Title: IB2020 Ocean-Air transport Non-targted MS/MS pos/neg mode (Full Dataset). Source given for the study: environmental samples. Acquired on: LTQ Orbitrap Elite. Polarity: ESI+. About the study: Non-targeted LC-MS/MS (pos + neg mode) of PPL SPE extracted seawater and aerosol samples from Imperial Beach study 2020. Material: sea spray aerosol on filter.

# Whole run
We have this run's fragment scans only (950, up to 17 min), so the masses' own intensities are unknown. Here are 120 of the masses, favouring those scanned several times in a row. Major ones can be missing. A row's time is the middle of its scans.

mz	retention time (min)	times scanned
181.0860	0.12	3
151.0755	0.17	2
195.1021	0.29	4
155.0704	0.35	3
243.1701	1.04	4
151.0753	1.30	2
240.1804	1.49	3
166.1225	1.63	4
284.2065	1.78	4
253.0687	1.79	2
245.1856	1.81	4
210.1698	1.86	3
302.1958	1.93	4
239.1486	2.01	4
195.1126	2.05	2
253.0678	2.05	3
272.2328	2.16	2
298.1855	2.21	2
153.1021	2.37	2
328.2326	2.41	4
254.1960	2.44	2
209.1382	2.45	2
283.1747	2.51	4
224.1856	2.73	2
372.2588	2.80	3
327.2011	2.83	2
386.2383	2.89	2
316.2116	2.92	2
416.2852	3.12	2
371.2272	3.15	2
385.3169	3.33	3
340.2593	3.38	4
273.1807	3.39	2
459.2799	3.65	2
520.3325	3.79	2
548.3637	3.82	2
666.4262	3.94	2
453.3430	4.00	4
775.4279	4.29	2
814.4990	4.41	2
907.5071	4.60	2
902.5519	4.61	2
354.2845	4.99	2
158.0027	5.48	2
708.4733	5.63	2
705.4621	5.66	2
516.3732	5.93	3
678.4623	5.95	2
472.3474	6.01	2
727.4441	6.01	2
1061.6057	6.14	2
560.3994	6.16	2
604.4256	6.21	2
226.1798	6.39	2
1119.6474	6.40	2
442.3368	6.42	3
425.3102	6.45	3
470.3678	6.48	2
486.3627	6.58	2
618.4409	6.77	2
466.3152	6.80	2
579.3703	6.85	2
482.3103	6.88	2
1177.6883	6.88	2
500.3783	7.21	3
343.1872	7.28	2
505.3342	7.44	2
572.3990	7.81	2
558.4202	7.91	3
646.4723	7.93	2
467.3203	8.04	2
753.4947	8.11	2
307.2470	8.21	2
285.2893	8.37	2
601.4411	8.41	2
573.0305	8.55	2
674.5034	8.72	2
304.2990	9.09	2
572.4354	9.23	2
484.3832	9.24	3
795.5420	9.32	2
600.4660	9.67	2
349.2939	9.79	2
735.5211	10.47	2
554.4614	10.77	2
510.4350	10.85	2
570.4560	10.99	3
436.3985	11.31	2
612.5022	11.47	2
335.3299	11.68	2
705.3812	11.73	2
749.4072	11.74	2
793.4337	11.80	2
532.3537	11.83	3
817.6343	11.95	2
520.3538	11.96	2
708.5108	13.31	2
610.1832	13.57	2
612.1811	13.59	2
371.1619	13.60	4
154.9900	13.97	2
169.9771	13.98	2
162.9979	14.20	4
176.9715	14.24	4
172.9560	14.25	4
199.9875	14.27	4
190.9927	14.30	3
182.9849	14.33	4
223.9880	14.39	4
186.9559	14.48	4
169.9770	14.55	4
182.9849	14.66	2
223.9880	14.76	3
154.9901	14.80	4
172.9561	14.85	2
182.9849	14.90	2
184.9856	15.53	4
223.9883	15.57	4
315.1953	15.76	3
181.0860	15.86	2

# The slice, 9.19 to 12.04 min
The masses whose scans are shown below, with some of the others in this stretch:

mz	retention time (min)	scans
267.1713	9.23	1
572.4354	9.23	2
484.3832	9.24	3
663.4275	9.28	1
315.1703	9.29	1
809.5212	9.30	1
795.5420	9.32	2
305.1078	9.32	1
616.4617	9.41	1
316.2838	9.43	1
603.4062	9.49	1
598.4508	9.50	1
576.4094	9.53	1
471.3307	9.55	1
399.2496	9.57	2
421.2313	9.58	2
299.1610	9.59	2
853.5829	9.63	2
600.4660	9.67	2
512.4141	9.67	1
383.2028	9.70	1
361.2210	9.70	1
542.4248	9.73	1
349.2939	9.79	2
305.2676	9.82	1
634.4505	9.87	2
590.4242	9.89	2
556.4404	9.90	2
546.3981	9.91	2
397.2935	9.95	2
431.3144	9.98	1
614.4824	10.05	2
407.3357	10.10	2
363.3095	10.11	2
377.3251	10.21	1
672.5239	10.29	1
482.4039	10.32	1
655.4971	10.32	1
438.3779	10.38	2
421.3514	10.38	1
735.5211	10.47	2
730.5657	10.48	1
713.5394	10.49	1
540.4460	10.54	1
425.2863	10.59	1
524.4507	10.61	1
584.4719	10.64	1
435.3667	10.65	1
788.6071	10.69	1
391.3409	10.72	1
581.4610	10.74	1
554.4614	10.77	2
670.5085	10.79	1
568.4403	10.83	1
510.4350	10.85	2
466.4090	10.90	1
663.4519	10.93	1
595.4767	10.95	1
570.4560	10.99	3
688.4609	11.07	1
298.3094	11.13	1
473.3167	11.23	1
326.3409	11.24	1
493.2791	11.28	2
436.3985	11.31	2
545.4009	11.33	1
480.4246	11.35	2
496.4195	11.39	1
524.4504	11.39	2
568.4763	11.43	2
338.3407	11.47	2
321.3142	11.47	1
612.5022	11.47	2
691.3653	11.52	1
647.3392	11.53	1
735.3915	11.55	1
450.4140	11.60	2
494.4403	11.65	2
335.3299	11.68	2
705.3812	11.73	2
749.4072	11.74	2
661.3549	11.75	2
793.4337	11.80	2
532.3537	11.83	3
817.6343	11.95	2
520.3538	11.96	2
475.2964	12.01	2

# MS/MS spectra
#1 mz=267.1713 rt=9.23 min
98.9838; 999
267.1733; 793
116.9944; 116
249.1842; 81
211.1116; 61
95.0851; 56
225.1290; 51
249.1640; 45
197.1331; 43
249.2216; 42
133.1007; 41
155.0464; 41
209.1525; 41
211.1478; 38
Candidate ion formulas, none certain: C12H28O4P+ 0.74. The first would be C12H27O4P as [M+H]+. Assuming C12H28O4P+: assigned product ions: 155.0464 C4H12O4P+, 133.1007 C10H13+, 98.9838 H4O4P+, 95.0851 C7H11+. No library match.

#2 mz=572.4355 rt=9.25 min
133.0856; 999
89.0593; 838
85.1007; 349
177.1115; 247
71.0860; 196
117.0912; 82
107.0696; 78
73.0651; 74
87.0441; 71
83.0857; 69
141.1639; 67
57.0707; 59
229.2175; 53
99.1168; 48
[M+NH4]+ of C28H58O10; a weak lead is CCCCCCCCCCOCCOCCOCCOCCOCCOCCOCCOCCOCCO or something close to it. Class: Organooxygen compounds.
Peaks: 177.1115: C8H17O4+ | 141.1639: C10H21+ | 133.0856: C6H13O3+ | 117.0912: C6H13O2+ | 107.0696: C4H11O3+ | 99.1168: C7H15+ | 89.0593: C4H9O2+ | 87.0441: C4H7O2+ | 85.1007: C6H13+ | 83.0857: C6H11+ | 73.0651: C4H9O+ | 71.0860: C5H11+ | 57.0707: C4H9+

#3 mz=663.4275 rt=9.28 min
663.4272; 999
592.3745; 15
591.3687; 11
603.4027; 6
Best ion formula, uncertain: C32H64NaO12+. This ion alone may not settle the call.

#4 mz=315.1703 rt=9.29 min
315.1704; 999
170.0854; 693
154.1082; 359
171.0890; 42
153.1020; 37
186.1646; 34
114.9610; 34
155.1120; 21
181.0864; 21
By mass alone: 154.1082 C6H12N5+, 153.1020 C8H13N2O+. No formula scored well. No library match.

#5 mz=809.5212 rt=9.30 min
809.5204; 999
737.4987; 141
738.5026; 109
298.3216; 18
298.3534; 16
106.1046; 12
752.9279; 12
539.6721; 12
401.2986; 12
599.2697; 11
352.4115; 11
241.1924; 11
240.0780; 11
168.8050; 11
Likely formula C39H78O15 ([M+Na]+, ion C39H78NaO15+). This ion alone may not settle the call.
Peaks: 809.5204: C39H78NaO15+ (precursor) | 737.4987: C36H74NaO13+

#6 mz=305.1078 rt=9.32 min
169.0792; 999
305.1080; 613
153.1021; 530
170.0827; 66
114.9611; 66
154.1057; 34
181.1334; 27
C12H21N2O3PS, seen as [M+H]+; assigned to diazinon, CCOP(=S)(OCC)Oc1cc(C)nc(C(C)C)n1. Class: Carboxylic acids and derivatives.
Peaks: 305.1080: C12H22N2O3PS+ (precursor) | 169.0792: C8H13N2S+ | 114.9611: H4O3PS+
Chance of each structure for C12H21N2O3PS [M+H]+: diazinon, CCOP(=S)(OCC)Oc1cc(C)nc(C(C)C)n1, p=0.93 | not listed, p=0.07

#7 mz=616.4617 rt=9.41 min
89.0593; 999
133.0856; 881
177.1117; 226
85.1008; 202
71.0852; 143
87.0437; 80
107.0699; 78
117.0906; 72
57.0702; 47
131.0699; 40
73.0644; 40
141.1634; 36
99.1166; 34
Likely formula C30H62O11 ([M+NH4]+, ion C30H66NO11+). Class: Organooxygen compounds.
Peaks: 177.1117: C8H17O4+ | 133.0856: C6H13O3+ | 131.0699: C6H11O3+ | 117.0906: C6H13O2+ | 107.0699: C4H11O3+ | 89.0593: C4H9O2+ | 87.0437: C4H7O2+ | 85.1008: C6H13+ | 71.0852: C5H11+ | 57.0702: C4H9+
Chance of each structure for C30H62O11 [M+NH4]+: CCCCCCCCCCOCCOCCOCCOCCOCCOCCOCCOCCOCCOCCO, p=0.46 | not listed, p=0.54

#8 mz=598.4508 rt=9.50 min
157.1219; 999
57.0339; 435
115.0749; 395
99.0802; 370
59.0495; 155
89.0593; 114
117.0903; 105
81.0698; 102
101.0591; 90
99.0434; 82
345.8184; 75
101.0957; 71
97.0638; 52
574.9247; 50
Likely formula C30H60O10 ([M+NH4]+, ion C30H64NO10+).
Peaks: 157.1219: C9H17O2+ | 117.0903: C6H13O2+ | 115.0749: C6H11O2+ | 101.0957: C6H13O+ | 101.0591: C5H9O2+ | 99.0802: C6H11O+ | 99.0434: C5H7O2+ | 97.0638: C6H9O+ | 89.0593: C4H9O2+ | 81.0698: C6H9+ | 59.0495: C3H7O+ | 57.0339: C3H5O+
Chance of each structure for C30H60O10 [M+NH4]+: C=CCOCC(C)OCC(C)OCC(C)OCC(C)OCC(C)OCC(C)OCC(C)OCC(C)OCC(C)O (in silico), p=0.18 | C=CCOC(C)COC(C)COC(C)COC(C)COC(C)COC(C)COC(C)COC(C)COC(C)CO (in silico), p=0.05 | not listed, p=0.77

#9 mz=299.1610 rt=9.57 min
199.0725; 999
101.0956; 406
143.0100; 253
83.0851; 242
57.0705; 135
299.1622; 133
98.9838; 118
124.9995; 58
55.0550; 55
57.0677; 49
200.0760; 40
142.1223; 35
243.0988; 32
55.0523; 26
[M+H]+ of Bis(2-butoxyethyl) hydrogen phosphate (C12H27O6P); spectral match. O(CCOCCCC)P(=O)(O)OCCOCCCC.
Peaks: 299.1622: C12H28O6P+ (precursor) | 243.0988: C8H20O6P+ | 199.0725: C6H16O5P+ | 143.0100: C2H8O5P+ | 101.0956: C6H13O+ | 98.9838: H4O4P+ | 83.0851: C6H11+ | 57.0705: C4H9+ | 55.0550: C4H7+

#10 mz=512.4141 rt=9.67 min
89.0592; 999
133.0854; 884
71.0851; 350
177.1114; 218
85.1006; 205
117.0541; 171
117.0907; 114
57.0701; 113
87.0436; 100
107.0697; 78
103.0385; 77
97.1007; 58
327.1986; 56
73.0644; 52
Likely formula C26H54O8 ([M+NH4]+, ion C26H58NO8+). Class: Organooxygen compounds.
Peaks: 177.1114: C8H17O4+ | 133.0854: C6H13O3+ | 117.0907: C6H13O2+ | 117.0541: C5H9O3+ | 107.0697: C4H11O3+ | 103.0385: C4H7O3+ | 97.1007: C7H13+ | 89.0592: C4H9O2+ | 87.0436: C4H7O2+ | 85.1006: C6H13+ | 73.0644: C4H9O+ | 71.0851: C5H11+ | 57.0701: C4H9+
Chance of each structure for C26H54O8 [M+NH4]+: Dodecylheptaglycol, CCCCCCCCCCCCOCCOCCOCCOCCOCCOCCOCCO, p=0.32 | CCCCCCCCCCC(C)OCCOCCOCCOCCOCCOCCOCCO (in silico), p=0.04 | not listed, p=0.64

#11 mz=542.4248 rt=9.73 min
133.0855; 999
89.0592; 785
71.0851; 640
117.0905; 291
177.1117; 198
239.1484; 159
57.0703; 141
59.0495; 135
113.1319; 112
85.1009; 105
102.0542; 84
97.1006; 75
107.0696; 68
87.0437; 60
Likely formula C27H56O9 ([M+NH4]+, ion C27H60NO9+). Class: Organooxygen compounds.
Peaks: 239.1484: C10H23O6+ | 177.1117: C8H17O4+ | 133.0855: C6H13O3+ | 117.0905: C6H13O2+ | 113.1319: C8H17+ | 107.0696: C4H11O3+ | 97.1006: C7H13+ | 89.0592: C4H9O2+ | 87.0437: C4H7O2+ | 85.1009: C6H13+ | 71.0851: C5H11+ | 59.0495: C3H7O+ | 57.0703: C4H9+
Chance of each structure for C27H56O9 [M+NH4]+: CCCCCCCCCCCOCCOCCOCCOCCOCCOCCOCCOCCO, p=0.59 | not listed, p=0.41

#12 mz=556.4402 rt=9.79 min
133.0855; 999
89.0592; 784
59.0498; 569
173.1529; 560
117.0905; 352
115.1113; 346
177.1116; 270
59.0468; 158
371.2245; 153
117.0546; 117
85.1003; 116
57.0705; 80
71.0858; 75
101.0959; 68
Likely formula C28H58O9 ([M+NH4]+, ion C28H62NO9+). Class: Organooxygen compounds.
Peaks: 177.1116: C8H17O4+ | 173.1529: C10H21O2+ | 133.0855: C6H13O3+ | 117.0905: C6H13O2+ | 117.0546: C5H9O3+ | 115.1113: C7H15O+ | 101.0959: C6H13O+ | 89.0592: C4H9O2+ | 85.1003: C6H13+ | 71.0858: C5H11+ | 59.0498: C3H7O+ | 57.0705: C4H9+

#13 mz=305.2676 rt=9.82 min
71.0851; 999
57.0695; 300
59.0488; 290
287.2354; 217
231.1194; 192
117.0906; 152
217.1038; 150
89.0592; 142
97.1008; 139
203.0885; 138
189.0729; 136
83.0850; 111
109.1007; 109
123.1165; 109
Likely formula C17H36O4 ([M+H]+, ion C17H37O4+).
Peaks: 123.1165: C9H15+ | 117.0906: C6H13O2+ | 109.1007: C8H13+ | 97.1008: C7H13+ | 83.0850: C6H11+ | 71.0851: C5H11+ | 59.0488: C3H7O+ | 57.0695: C4H9+
Chance of each structure for C17H36O4 [M+H]+: CCCCC(CC)COCC(C)OCC(C)OCC(C)O, p=0.09 | 2-[2-(2-undecoxyethoxy)ethoxy]ethanol, CCCCCCCCCCCOCCOCCOCCO, p=0.07 | 2-[2-[2-(2-ethylhexoxy)propoxy]propoxy]propan-1-ol, CCCCC(CC)COC(C)COC(C)COC(C)CO, p=0.06 | not listed, p=0.78

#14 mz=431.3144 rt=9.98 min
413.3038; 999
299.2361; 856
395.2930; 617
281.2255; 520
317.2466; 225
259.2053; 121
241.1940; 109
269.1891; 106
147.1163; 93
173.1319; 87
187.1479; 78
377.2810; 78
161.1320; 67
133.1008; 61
Formula C27H42O4, ion [M+H]+. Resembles Hecogenin (CC1CCC2(OC1)OC1CC3C4CCC5CC(O)CCC5(C)C4CC(=O)C3(C)C1C2C) but not peak for peak; possibly an isomer.
Peaks: 413.3038: C27H41O3+ | 395.2930: C27H39O2+ | 317.2466: C21H33O2+ | 299.2361: C21H31O+ | 281.2255: C21H29+ | 187.1479: C14H19+ | 173.1319: C13H17+ | 147.1163: C11H15+

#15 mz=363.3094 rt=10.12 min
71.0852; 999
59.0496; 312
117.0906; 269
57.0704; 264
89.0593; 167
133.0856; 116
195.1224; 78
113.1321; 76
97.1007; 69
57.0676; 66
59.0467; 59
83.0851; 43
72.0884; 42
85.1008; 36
Likely formula C20H42O5 ([M+H]+, ion C20H43O5+). Class: Organooxygen compounds.
Peaks: 195.1224: C8H19O5+ | 117.0906: C6H13O2+ | 113.1321: C8H17+ | 97.1007: C7H13+ | 83.0851: C6H11+ | 71.0852: C5H11+ | 59.0496: C3H7O+ | 57.0704: C4H9+
Chance of each structure for C20H42O5 [M+H]+: CCCCC(CC)COCC(C)OCC(C)OCC(C)OCC(C)O, p=0.17 | CCCCCCCCOCC(C)OCC(C)OCC(C)OCC(C)O, p=0.14 | 3,6,9,12-Tetraoxatetracosan-1-ol, CCCCCCCCCCCCOCCOCCOCCOCCO, p=0.07 | 2-[2-[2-(2-octoxypropoxy)propoxy]propoxy]propan-1-ol, CCCCCCCCOC(C)COC(C)COC(C)COC(C)CO, p=0.04 | CCCCC(CC)COC(C)COC(C)COC(C)COC(C)CO, p=0.03 | not listed, p=0.55

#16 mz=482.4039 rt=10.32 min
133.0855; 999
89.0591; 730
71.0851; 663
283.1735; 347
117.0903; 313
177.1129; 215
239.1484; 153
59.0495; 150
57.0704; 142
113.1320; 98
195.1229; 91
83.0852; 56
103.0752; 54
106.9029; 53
Likely formula C25H52O7 ([M+NH4]+, ion C25H56NO7+). Class: Organooxygen compounds.
Peaks: 283.1735: C12H27O7+ | 239.1484: C10H23O6+ | 195.1229: C8H19O5+ | 117.0903: C6H13O2+ | 113.1320: C8H17+ | 103.0752: C5H11O2+ | 83.0852: C6H11+ | 71.0851: C5H11+ | 59.0495: C3H7O+ | 57.0704: C4H9+

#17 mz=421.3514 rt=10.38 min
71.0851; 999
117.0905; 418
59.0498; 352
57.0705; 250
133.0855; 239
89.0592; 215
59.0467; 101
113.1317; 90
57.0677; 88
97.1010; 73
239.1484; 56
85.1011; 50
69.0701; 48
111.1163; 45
Likely formula C23H48O6 ([M+H]+, ion C23H49O6+). Class: Organooxygen compounds.
Peaks: 239.1484: C10H23O6+ | 117.0905: C6H13O2+ | 113.1317: C8H17+ | 111.1163: C8H15+ | 97.1010: C7H13+ | 85.1011: C6H13+ | 71.0851: C5H11+ | 69.0701: C5H9+ | 59.0498: C3H7O+ | 57.0705: C4H9+
Chance of each structure for C23H48O6 [M+H]+: CCCCCCCCOCC(C)OCC(C)OCC(C)OCC(C)OCC(C)O (in silico), p=0.06 | CCCCCCCCOC(C)COC(C)COC(C)COC(C)COC(C)CO, p=0.05 | CCCCC(CC)COCC(C)OCC(C)OCC(C)OCC(C)OCC(C)O (in silico), p=0.04 | not listed, p=0.85

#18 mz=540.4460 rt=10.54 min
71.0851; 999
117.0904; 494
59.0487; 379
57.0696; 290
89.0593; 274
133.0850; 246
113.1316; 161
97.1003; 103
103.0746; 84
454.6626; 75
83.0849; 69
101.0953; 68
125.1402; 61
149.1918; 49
Likely formula C28H58O8 ([M+NH4]+, ion C28H62NO8+). Class: Organooxygen compounds.
Peaks: 117.0904: C6H13O2+ | 113.1316: C8H17+ | 103.0746: C5H11O2+ | 101.0953: C6H13O+ | 97.1003: C7H13+ | 83.0849: C6H11+ | 71.0851: C5H11+ | 59.0487: C3H7O+ | 57.0696: C4H9+

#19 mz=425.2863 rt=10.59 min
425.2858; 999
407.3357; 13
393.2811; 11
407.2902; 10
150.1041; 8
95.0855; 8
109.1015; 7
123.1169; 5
Best ion formula, uncertain: C22H42NaO6+. A better scan would help confirm this.

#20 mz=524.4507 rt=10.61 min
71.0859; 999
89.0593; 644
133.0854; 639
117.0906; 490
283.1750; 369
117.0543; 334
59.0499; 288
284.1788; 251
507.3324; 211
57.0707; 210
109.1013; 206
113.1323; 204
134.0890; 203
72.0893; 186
[M+NH4]+ of C28H58O7; a weak lead is CCCCCCCCCCCCCCCCOCCOCCOCCOCCOCCOCCO or something close to it.
Peaks: 283.1750: C12H27O7+ | 117.0906: C6H13O2+ | 117.0543: C5H9O3+ | 113.1323: C8H17+ | 109.1013: C8H13+ | 71.0859: C5H11+ | 59.0499: C3H7O+ | 57.0707: C4H9+
Chance of each structure for C28H58O7 [M+NH4]+: CCCCCCCCCCCCCCCCOCCOCCOCCOCCOCCOCCO, p=0.23 | CCCCCCCCOCCOCCOCCOCCOCCOCCOCCCCCCCC, p=0.08 | not listed, p=0.69

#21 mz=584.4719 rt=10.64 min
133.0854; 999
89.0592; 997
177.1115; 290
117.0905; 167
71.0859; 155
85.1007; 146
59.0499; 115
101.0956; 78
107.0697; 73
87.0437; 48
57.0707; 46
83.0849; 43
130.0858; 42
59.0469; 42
[M+NH4]+ of C30H62O9; a weak lead is CCCCCCCCCCCCCCOCCOCCOCCOCCOCCOCCOCCOCCO or something close to it.
Peaks: 177.1115: C8H17O4+ | 133.0854: C6H13O3+ | 117.0905: C6H13O2+ | 107.0697: C4H11O3+ | 101.0956: C6H13O+ | 89.0592: C4H9O2+ | 87.0437: C4H7O2+ | 85.1007: C6H13+ | 83.0849: C6H11+ | 71.0859: C5H11+ | 59.0499: C3H7O+ | 57.0707: C4H9+

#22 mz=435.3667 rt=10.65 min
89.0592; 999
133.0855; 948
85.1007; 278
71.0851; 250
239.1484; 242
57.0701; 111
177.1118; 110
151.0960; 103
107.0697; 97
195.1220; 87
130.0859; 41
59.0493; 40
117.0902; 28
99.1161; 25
[M+H]+ of C24H50O6; a weak lead is CCCCCCCCCCCCCCOCCOCCOCCOCCOCCO or something close to it. Class: Organooxygen compounds.
Peaks: 239.1484: C10H23O6+ | 195.1220: C8H19O5+ | 151.0960: C6H15O4+ | 107.0697: C4H11O3+ | 85.1007: C6H13+ | 71.0851: C5H11+ | 57.0701: C4H9+

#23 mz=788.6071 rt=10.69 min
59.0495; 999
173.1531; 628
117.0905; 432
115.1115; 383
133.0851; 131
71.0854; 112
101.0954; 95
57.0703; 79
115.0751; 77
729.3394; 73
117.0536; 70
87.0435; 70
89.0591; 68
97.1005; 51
Likely formula C40H82O13 ([M+NH4]+, ion C40H86NO13+). Class: Organooxygen compounds.
Peaks: 173.1531: C10H21O2+ | 133.0851: C6H13O3+ | 117.0905: C6H13O2+ | 117.0536: C5H9O3+ | 115.1115: C7H15O+ | 115.0751: C6H11O2+ | 101.0954: C6H13O+ | 97.1005: C7H13+ | 89.0591: C4H9O2+ | 87.0435: C4H7O2+ | 71.0854: C5H11+ | 59.0495: C3H7O+ | 57.0703: C4H9+
Chance of each structure for C40H82O13 [M+NH4]+: CCCCOCC(C)OCC(C)OCC(C)OCC(C)OCC(C)OCC(C)OCC(C)OCC(C)OCC(C)OCC(C)OCC(C)OCC(C)O, p=0.40 | CCCCOC(C)COC(C)COC(C)COC(C)COC(C)COC(C)COC(C)COC(C)COC(C)COC(C)COC(C)COC(C)CO, p=0.26 | not listed, p=0.34

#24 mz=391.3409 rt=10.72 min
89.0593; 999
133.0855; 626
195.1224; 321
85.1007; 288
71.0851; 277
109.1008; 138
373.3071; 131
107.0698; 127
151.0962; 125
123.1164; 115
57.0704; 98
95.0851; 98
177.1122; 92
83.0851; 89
Likely formula C22H46O5 ([M+H]+, ion C22H47O5+). Class: Organooxygen compounds.
Peaks: 195.1224: C8H19O5+ | 151.0962: C6H15O4+ | 123.1164: C9H15+ | 109.1008: C8H13+ | 107.0698: C4H11O3+ | 95.0851: C7H11+ | 85.1007: C6H13+ | 83.0851: C6H11+ | 71.0851: C5H11+ | 57.0704: C4H9+
Chance of each structure for C22H46O5 [M+H]+: 2-[2-[2-(2-tetradecoxyethoxy)ethoxy]ethoxy]ethanol, CCCCCCCCCCCCCCOCCOCCOCCOCCO, p=0.37 | not listed, p=0.63

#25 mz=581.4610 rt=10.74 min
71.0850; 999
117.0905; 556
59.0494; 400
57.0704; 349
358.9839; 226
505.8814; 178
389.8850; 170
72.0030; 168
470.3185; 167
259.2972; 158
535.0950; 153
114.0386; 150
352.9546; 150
Best ion formula, uncertain: C31H65O9+. This ion alone may not settle the call.
Peaks: 117.0905: C6H13O2+ | 71.0850: C5H11+ | 59.0494: C3H7O+ | 57.0704: C4H9+

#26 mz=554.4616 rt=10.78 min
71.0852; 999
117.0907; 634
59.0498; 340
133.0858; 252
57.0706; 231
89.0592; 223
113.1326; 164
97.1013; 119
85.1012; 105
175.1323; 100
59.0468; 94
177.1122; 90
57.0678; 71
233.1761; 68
Likely formula C29H60O8 ([M+NH4]+, ion C29H64NO8+).
Peaks: 175.1323: C9H19O3+ | 117.0907: C6H13O2+ | 113.1326: C8H17+ | 97.1013: C7H13+ | 85.1012: C6H13+ | 71.0852: C5H11+ | 59.0498: C3H7O+ | 57.0706: C4H9+
Chance of each structure for C29H60O8 [M+NH4]+: CCCCCCCCOCC(C)OCC(C)OCC(C)OCC(C)OCC(C)OCC(C)OCC(C)O (in silico), p=0.15 | CCCCC(CC)COCC(C)OCC(C)OCC(C)OCC(C)OCC(C)OCC(C)OCC(C)O (in silico), p=0.03 | not listed, p=0.82

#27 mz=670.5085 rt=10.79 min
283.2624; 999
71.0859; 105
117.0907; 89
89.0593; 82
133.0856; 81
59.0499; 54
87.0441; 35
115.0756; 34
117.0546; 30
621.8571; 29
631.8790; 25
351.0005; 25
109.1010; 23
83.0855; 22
Likely CCCCCCCCCCCCCCCC(=O)OCCOCCOCCOCCOCCOCCOCCOCCOCCO or a close isomer (C34H68O11, [M+NH4]+). Class: Fatty Acyls.
Peaks: 283.2624: C18H35O2+ | 133.0856: C6H13O3+ | 117.0907: C6H13O2+ | 89.0593: C4H9O2+ | 71.0859: C5H11+ | 59.0499: C3H7O+

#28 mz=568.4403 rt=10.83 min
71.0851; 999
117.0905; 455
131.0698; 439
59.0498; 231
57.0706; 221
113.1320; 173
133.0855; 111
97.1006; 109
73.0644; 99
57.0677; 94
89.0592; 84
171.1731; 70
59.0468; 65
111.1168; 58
Likely formula C29H58O9 ([M+NH4]+, ion C29H62NO9+). Class: Organooxygen compounds.
Peaks: 171.1731: C11H23O+ | 133.0855: C6H13O3+ | 131.0698: C6H11O3+ | 117.0905: C6H13O2+ | 113.1320: C8H17+ | 111.1168: C8H15+ | 97.1006: C7H13+ | 89.0592: C4H9O2+ | 73.0644: C4H9O+ | 71.0851: C5H11+ | 59.0498: C3H7O+ | 57.0706: C4H9+

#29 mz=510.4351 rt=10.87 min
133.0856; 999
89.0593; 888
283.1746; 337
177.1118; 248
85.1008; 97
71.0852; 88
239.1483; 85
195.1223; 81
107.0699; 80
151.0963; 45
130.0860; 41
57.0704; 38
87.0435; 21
Likely formula C27H56O7 ([M+NH4]+, ion C27H60NO7+).
Peaks: 283.1746: C12H27O7+ | 239.1483: C10H23O6+ | 195.1223: C8H19O5+ | 151.0963: C6H15O4+ | 107.0699: C4H11O3+ | 85.1008: C6H13+ | 71.0852: C5H11+
Chance of each structure for C27H56O7 [M+NH4]+: CCCCCCCCCCCCCCCOCCOCCOCCOCCOCCOCCO, p=0.50 | not listed, p=0.50

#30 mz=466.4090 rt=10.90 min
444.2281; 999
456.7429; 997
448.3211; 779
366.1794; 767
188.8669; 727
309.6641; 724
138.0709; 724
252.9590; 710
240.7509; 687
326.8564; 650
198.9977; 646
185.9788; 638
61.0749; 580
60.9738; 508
Ion formula C25H56NO6+; adduct and structure open. A better scan would help confirm this.

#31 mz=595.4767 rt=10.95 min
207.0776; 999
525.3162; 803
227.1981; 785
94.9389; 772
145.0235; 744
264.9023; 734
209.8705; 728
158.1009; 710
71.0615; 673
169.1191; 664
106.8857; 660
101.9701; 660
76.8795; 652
Best ion formula, uncertain: C32H67O9+. A better scan would help confirm this.

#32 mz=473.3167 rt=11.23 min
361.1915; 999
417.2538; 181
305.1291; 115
Best ion formula, uncertain: C29H46O3P+. Class: Benzene and substituted derivatives.
Peaks: 417.2538: C25H38O3P+ | 361.1915: C21H30O3P+ | 305.1291: C17H22O3P+

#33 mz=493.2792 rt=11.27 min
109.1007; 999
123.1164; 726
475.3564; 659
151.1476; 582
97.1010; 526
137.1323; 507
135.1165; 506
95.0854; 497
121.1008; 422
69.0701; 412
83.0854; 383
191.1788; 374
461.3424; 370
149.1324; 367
Best ion formula, uncertain: C22H46NaO8S+. A better scan would help confirm this.
Peaks: 191.1788: C14H23+ | 151.1476: C11H19+ | 149.1324: C11H17+ | 137.1323: C10H17+ | 135.1165: C10H15+ | 123.1164: C9H15+ | 121.1008: C9H13+ | 109.1007: C8H13+ | 97.1010: C7H13+ | 95.0854: C7H11+ | 83.0854: C6H11+ | 69.0701: C5H9+

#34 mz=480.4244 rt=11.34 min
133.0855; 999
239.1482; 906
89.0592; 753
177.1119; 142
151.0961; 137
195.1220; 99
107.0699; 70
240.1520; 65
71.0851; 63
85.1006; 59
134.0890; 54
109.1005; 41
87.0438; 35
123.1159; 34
[M+NH4]+ of C26H54O6; a weak lead is 2-[2-[2-[2-(2-hexadecoxyethoxy)ethoxy]ethoxy]ethoxy]ethanol, CCCCCCCCCCCCCCCCOCCOCCOCCOCCOCCO or something close to it. Class: Organooxygen compounds.
Peaks: 239.1482: C10H23O6+ | 195.1220: C8H19O5+ | 151.0961: C6H15O4+ | 109.1005: C8H13+ | 107.0699: C4H11O3+ | 85.1006: C6H13+ | 71.0851: C5H11+

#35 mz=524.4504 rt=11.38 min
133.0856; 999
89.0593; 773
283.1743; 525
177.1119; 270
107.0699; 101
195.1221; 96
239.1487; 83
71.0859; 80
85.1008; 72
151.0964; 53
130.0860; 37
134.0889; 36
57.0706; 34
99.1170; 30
[M+NH4]+ of C28H58O7; a weak lead is CCCCCCCCCCCCCCCCOCCOCCOCCOCCOCCOCCO or something close to it. Class: Organooxygen compounds.
Peaks: 283.1743: C12H27O7+ | 239.1487: C10H23O6+ | 195.1221: C8H19O5+ | 151.0964: C6H15O4+ | 107.0699: C4H11O3+ | 85.1008: C6H13+ | 71.0859: C5H11+

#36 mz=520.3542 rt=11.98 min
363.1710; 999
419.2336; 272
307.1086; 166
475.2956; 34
Tentatively bis(2,4-ditert-butylphenyl) ethyl phosphate, CCOP(=O)(Oc1ccc(C(C)(C)C)cc1C(C)(C)C)Oc1ccc(C(C)(C)C)cc1C(C)(C)C (C30H47O4P, [M+NH4]+).
Peaks: 419.2336: C24H36O4P+ | 363.1710: C20H28O4P+ | 307.1086: C16H20O4P+
Chance of each structure for C30H47O4P [M+NH4]+: bis(2,4-ditert-butylphenyl) ethyl phosphate, CCOP(=O)(Oc1ccc(C(C)(C)C)cc1C(C)(C)C)Oc1ccc(C(C)(C)C)cc1C(C)(C)C, p=0.63 | not listed, p=0.37

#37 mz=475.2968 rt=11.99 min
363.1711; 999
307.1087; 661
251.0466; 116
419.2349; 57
Tentatively bis(2,4-ditert-butylphenyl) hydrogen phosphate, CC(C)(C)c1ccc(OP(=O)(O)Oc2ccc(C(C)(C)C)cc2C(C)(C)C)c(C(C)(C)C)c1 (C28H43O4P, [M+H]+). Class: Organic phosphoric acids and derivatives.
Peaks: 419.2349: C24H36O4P+ | 363.1711: C20H28O4P+ | 307.1087: C16H20O4P+ | 251.0466: C12H12O4P+
Chance of each structure for C28H43O4P [M+H]+: bis(2,4-ditert-butylphenyl) hydrogen phosphate, CC(C)(C)c1ccc(OP(=O)(O)Oc2ccc(C(C)(C)C)cc2C(C)(C)C)c(C(C)(C)C)c1, p=0.58 | not listed, p=0.42

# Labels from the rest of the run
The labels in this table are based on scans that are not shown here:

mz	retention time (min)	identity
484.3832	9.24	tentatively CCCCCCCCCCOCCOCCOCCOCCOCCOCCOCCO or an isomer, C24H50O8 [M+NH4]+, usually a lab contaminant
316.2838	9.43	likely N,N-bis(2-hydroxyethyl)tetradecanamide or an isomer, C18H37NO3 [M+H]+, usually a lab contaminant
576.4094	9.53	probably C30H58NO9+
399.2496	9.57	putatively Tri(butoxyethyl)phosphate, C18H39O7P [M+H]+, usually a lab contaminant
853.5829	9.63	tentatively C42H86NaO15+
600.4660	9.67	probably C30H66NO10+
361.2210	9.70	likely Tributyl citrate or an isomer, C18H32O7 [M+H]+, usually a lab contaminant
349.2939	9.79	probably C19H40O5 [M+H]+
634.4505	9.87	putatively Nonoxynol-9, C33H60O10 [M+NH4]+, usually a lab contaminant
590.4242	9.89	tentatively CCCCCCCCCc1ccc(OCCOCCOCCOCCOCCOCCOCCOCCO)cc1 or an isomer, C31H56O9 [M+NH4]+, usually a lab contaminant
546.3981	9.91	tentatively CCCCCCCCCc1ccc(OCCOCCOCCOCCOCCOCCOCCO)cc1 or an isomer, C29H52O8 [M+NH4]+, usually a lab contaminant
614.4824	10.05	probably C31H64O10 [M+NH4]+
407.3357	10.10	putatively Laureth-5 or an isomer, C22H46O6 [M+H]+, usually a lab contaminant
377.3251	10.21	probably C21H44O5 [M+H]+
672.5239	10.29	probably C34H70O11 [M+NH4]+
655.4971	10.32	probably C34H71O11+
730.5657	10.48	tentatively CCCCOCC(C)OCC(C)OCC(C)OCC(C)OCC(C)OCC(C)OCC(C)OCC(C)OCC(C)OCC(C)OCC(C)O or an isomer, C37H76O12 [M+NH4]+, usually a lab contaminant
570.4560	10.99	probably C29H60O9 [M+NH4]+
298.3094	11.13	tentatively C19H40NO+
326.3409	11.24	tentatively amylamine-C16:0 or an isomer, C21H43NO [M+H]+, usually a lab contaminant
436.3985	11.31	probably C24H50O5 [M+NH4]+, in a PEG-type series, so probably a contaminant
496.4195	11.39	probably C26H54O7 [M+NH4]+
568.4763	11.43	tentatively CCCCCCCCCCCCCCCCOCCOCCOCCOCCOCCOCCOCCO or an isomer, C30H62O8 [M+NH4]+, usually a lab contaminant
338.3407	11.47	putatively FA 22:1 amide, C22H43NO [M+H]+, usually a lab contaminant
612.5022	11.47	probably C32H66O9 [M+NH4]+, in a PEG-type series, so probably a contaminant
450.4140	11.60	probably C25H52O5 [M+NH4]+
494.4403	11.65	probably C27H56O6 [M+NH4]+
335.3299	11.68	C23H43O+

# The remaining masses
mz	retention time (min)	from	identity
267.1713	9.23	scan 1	unassigned
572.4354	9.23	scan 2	tentatively CCCCCCCCCCOCCOCCOCCOCCOCCOCCOCCOCCOCCO or an isomer, C28H58O10 [M+NH4]+, usually a lab contaminant
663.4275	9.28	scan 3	tentatively C32H64NaO12+
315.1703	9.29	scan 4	unassigned
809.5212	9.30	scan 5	probably C39H78O15 [M+Na]+
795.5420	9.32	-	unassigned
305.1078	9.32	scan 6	diazinon, C12H21N2O3PS [M+H]+
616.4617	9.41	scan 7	probably C30H62O11 [M+NH4]+
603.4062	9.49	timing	probably [M+Na]+ of the molecule that gives 598.4508 (C30H60O10)
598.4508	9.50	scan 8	probably C30H60O10 [M+NH4]+
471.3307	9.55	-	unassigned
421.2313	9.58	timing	probably [M+Na]+ of the molecule that gives 399.2496 (putatively Tri(butoxyethyl)phosphate), usually a lab contaminant
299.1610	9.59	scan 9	putatively Bis(2-butoxyethyl) hydrogen phosphate, C12H27O6P [M+H]+, usually a lab contaminant
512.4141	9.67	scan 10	probably C26H54O8 [M+NH4]+
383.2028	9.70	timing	probably [M+Na]+ of the molecule that gives 361.2210 (likely Tributyl citrate or an isomer), usually a lab contaminant
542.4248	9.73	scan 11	probably C27H56O9 [M+NH4]+
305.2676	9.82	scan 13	probably C17H36O4 [M+H]+
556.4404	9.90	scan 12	probably C28H58O9 [M+NH4]+
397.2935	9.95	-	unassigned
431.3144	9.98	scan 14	tentatively Hecogenin or an isomer, C27H42O4 [M+H]+
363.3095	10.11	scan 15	probably C20H42O5 [M+H]+
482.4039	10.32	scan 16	probably C25H52O7 [M+NH4]+
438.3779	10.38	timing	probably [M+NH4]+ of the molecule that gives 421.3514 (C23H48O6)
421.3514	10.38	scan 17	probably C23H48O6 [M+H]+
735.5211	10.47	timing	probably [M+Na]+ of the molecule that gives 730.5657 (C37H76O12), usually a lab contaminant
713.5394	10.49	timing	probably [M+H]+ of the molecule that gives 730.5657 (C37H76O12), usually a lab contaminant
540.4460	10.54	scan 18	probably C28H58O8 [M+NH4]+
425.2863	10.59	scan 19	tentatively C22H42NaO6+
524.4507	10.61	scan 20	tentatively CCCCCCCCCCCCCCCCOCCOCCOCCOCCOCCOCCO or an isomer, C28H58O7 [M+NH4]+, usually a lab contaminant
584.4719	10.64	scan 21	tentatively CCCCCCCCCCCCCCOCCOCCOCCOCCOCCOCCOCCOCCO or an isomer, C30H62O9 [M+NH4]+, usually a lab contaminant
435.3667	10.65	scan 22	tentatively CCCCCCCCCCCCCCOCCOCCOCCOCCOCCO or an isomer, C24H50O6 [M+H]+, usually a lab contaminant
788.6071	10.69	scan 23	probably C40H82O13 [M+NH4]+
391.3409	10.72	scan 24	probably C22H46O5 [M+H]+
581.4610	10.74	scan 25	tentatively C31H65O9+
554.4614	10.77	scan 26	probably C29H60O8 [M+NH4]+
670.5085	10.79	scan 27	likely CCCCCCCCCCCCCCCC(=O)OCCOCCOCCOCCOCCOCCOCCOCCOCCO or an isomer, C34H68O11 [M+NH4]+, usually a lab contaminant
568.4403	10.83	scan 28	probably C29H58O9 [M+NH4]+
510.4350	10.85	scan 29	probably C27H56O7 [M+NH4]+
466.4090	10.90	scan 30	probably C25H56NO6+
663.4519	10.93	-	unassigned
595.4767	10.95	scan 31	tentatively C32H67O9+
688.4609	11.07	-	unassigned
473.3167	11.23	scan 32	tentatively C29H46O3P+
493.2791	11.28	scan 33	tentatively C22H46NaO8S+
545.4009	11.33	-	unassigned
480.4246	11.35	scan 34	tentatively 2-[2-[2-[2-(2-hexadecoxyethoxy)ethoxy]ethoxy]ethoxy]ethanol or an isomer, C26H54O6 [M+NH4]+, usually a lab contaminant
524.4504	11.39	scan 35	tentatively CCCCCCCCCCCCCCCCOCCOCCOCCOCCOCCOCCO or an isomer, C28H58O7 [M+NH4]+, usually a lab contaminant
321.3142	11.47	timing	probably [M+H-NH3]+ of the molecule that gives 338.3407 (putatively FA 22:1 amide), usually a lab contaminant
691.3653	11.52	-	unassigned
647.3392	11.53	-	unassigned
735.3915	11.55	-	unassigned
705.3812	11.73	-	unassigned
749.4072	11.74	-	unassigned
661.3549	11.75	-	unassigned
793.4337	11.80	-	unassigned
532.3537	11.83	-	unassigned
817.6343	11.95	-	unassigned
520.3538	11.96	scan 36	tentatively bis(2,4-ditert-butylphenyl) ethyl phosphate, C30H47O4P [M+NH4]+, usually a lab contaminant
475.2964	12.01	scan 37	tentatively bis(2,4-ditert-butylphenyl) hydrogen phosphate, C28H43O4P [M+H]+, usually a lab contaminant

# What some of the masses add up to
- At 9.50 min, 2 masses probably come from one molecule, C30H60O10: 598.4508 [M+NH4]+ and 603.4062 [M+Na]+.
- At 9.57 min, 2 masses probably come from one molecule, putatively Tri(butoxyethyl)phosphate (C18H39O7P), usually a lab contaminant: 399.2496 [M+H]+ and 421.2313 [M+Na]+.
- At 9.70 min, 2 masses probably come from one molecule, likely Tributyl citrate or an isomer (C18H32O7), usually a lab contaminant: 361.2210 [M+H]+ and 383.2028 [M+Na]+.
- At 10.38 min, 2 masses probably come from one molecule, C23H48O6: 421.3514 [M+H]+ and 438.3779 [M+NH4]+.
- At 10.48 min, 3 masses probably come from one molecule, tentatively CCCCOCC(C)OCC(C)OCC(C)OCC(C)OCC(C)OCC(C)OCC(C)OCC(C)OCC(C)OCC(C)OCC(C)O or an isomer (C37H76O12), usually a lab contaminant: 730.5657 [M+NH4]+, 713.5394 [M+H]+ and 735.5211 [M+Na]+.
- At 11.47 min, 2 masses probably come from one molecule, putatively FA 22:1 amide (C22H43NO), usually a lab contaminant: 338.3407 [M+H]+ and 321.3142 [M+H-NH3]+.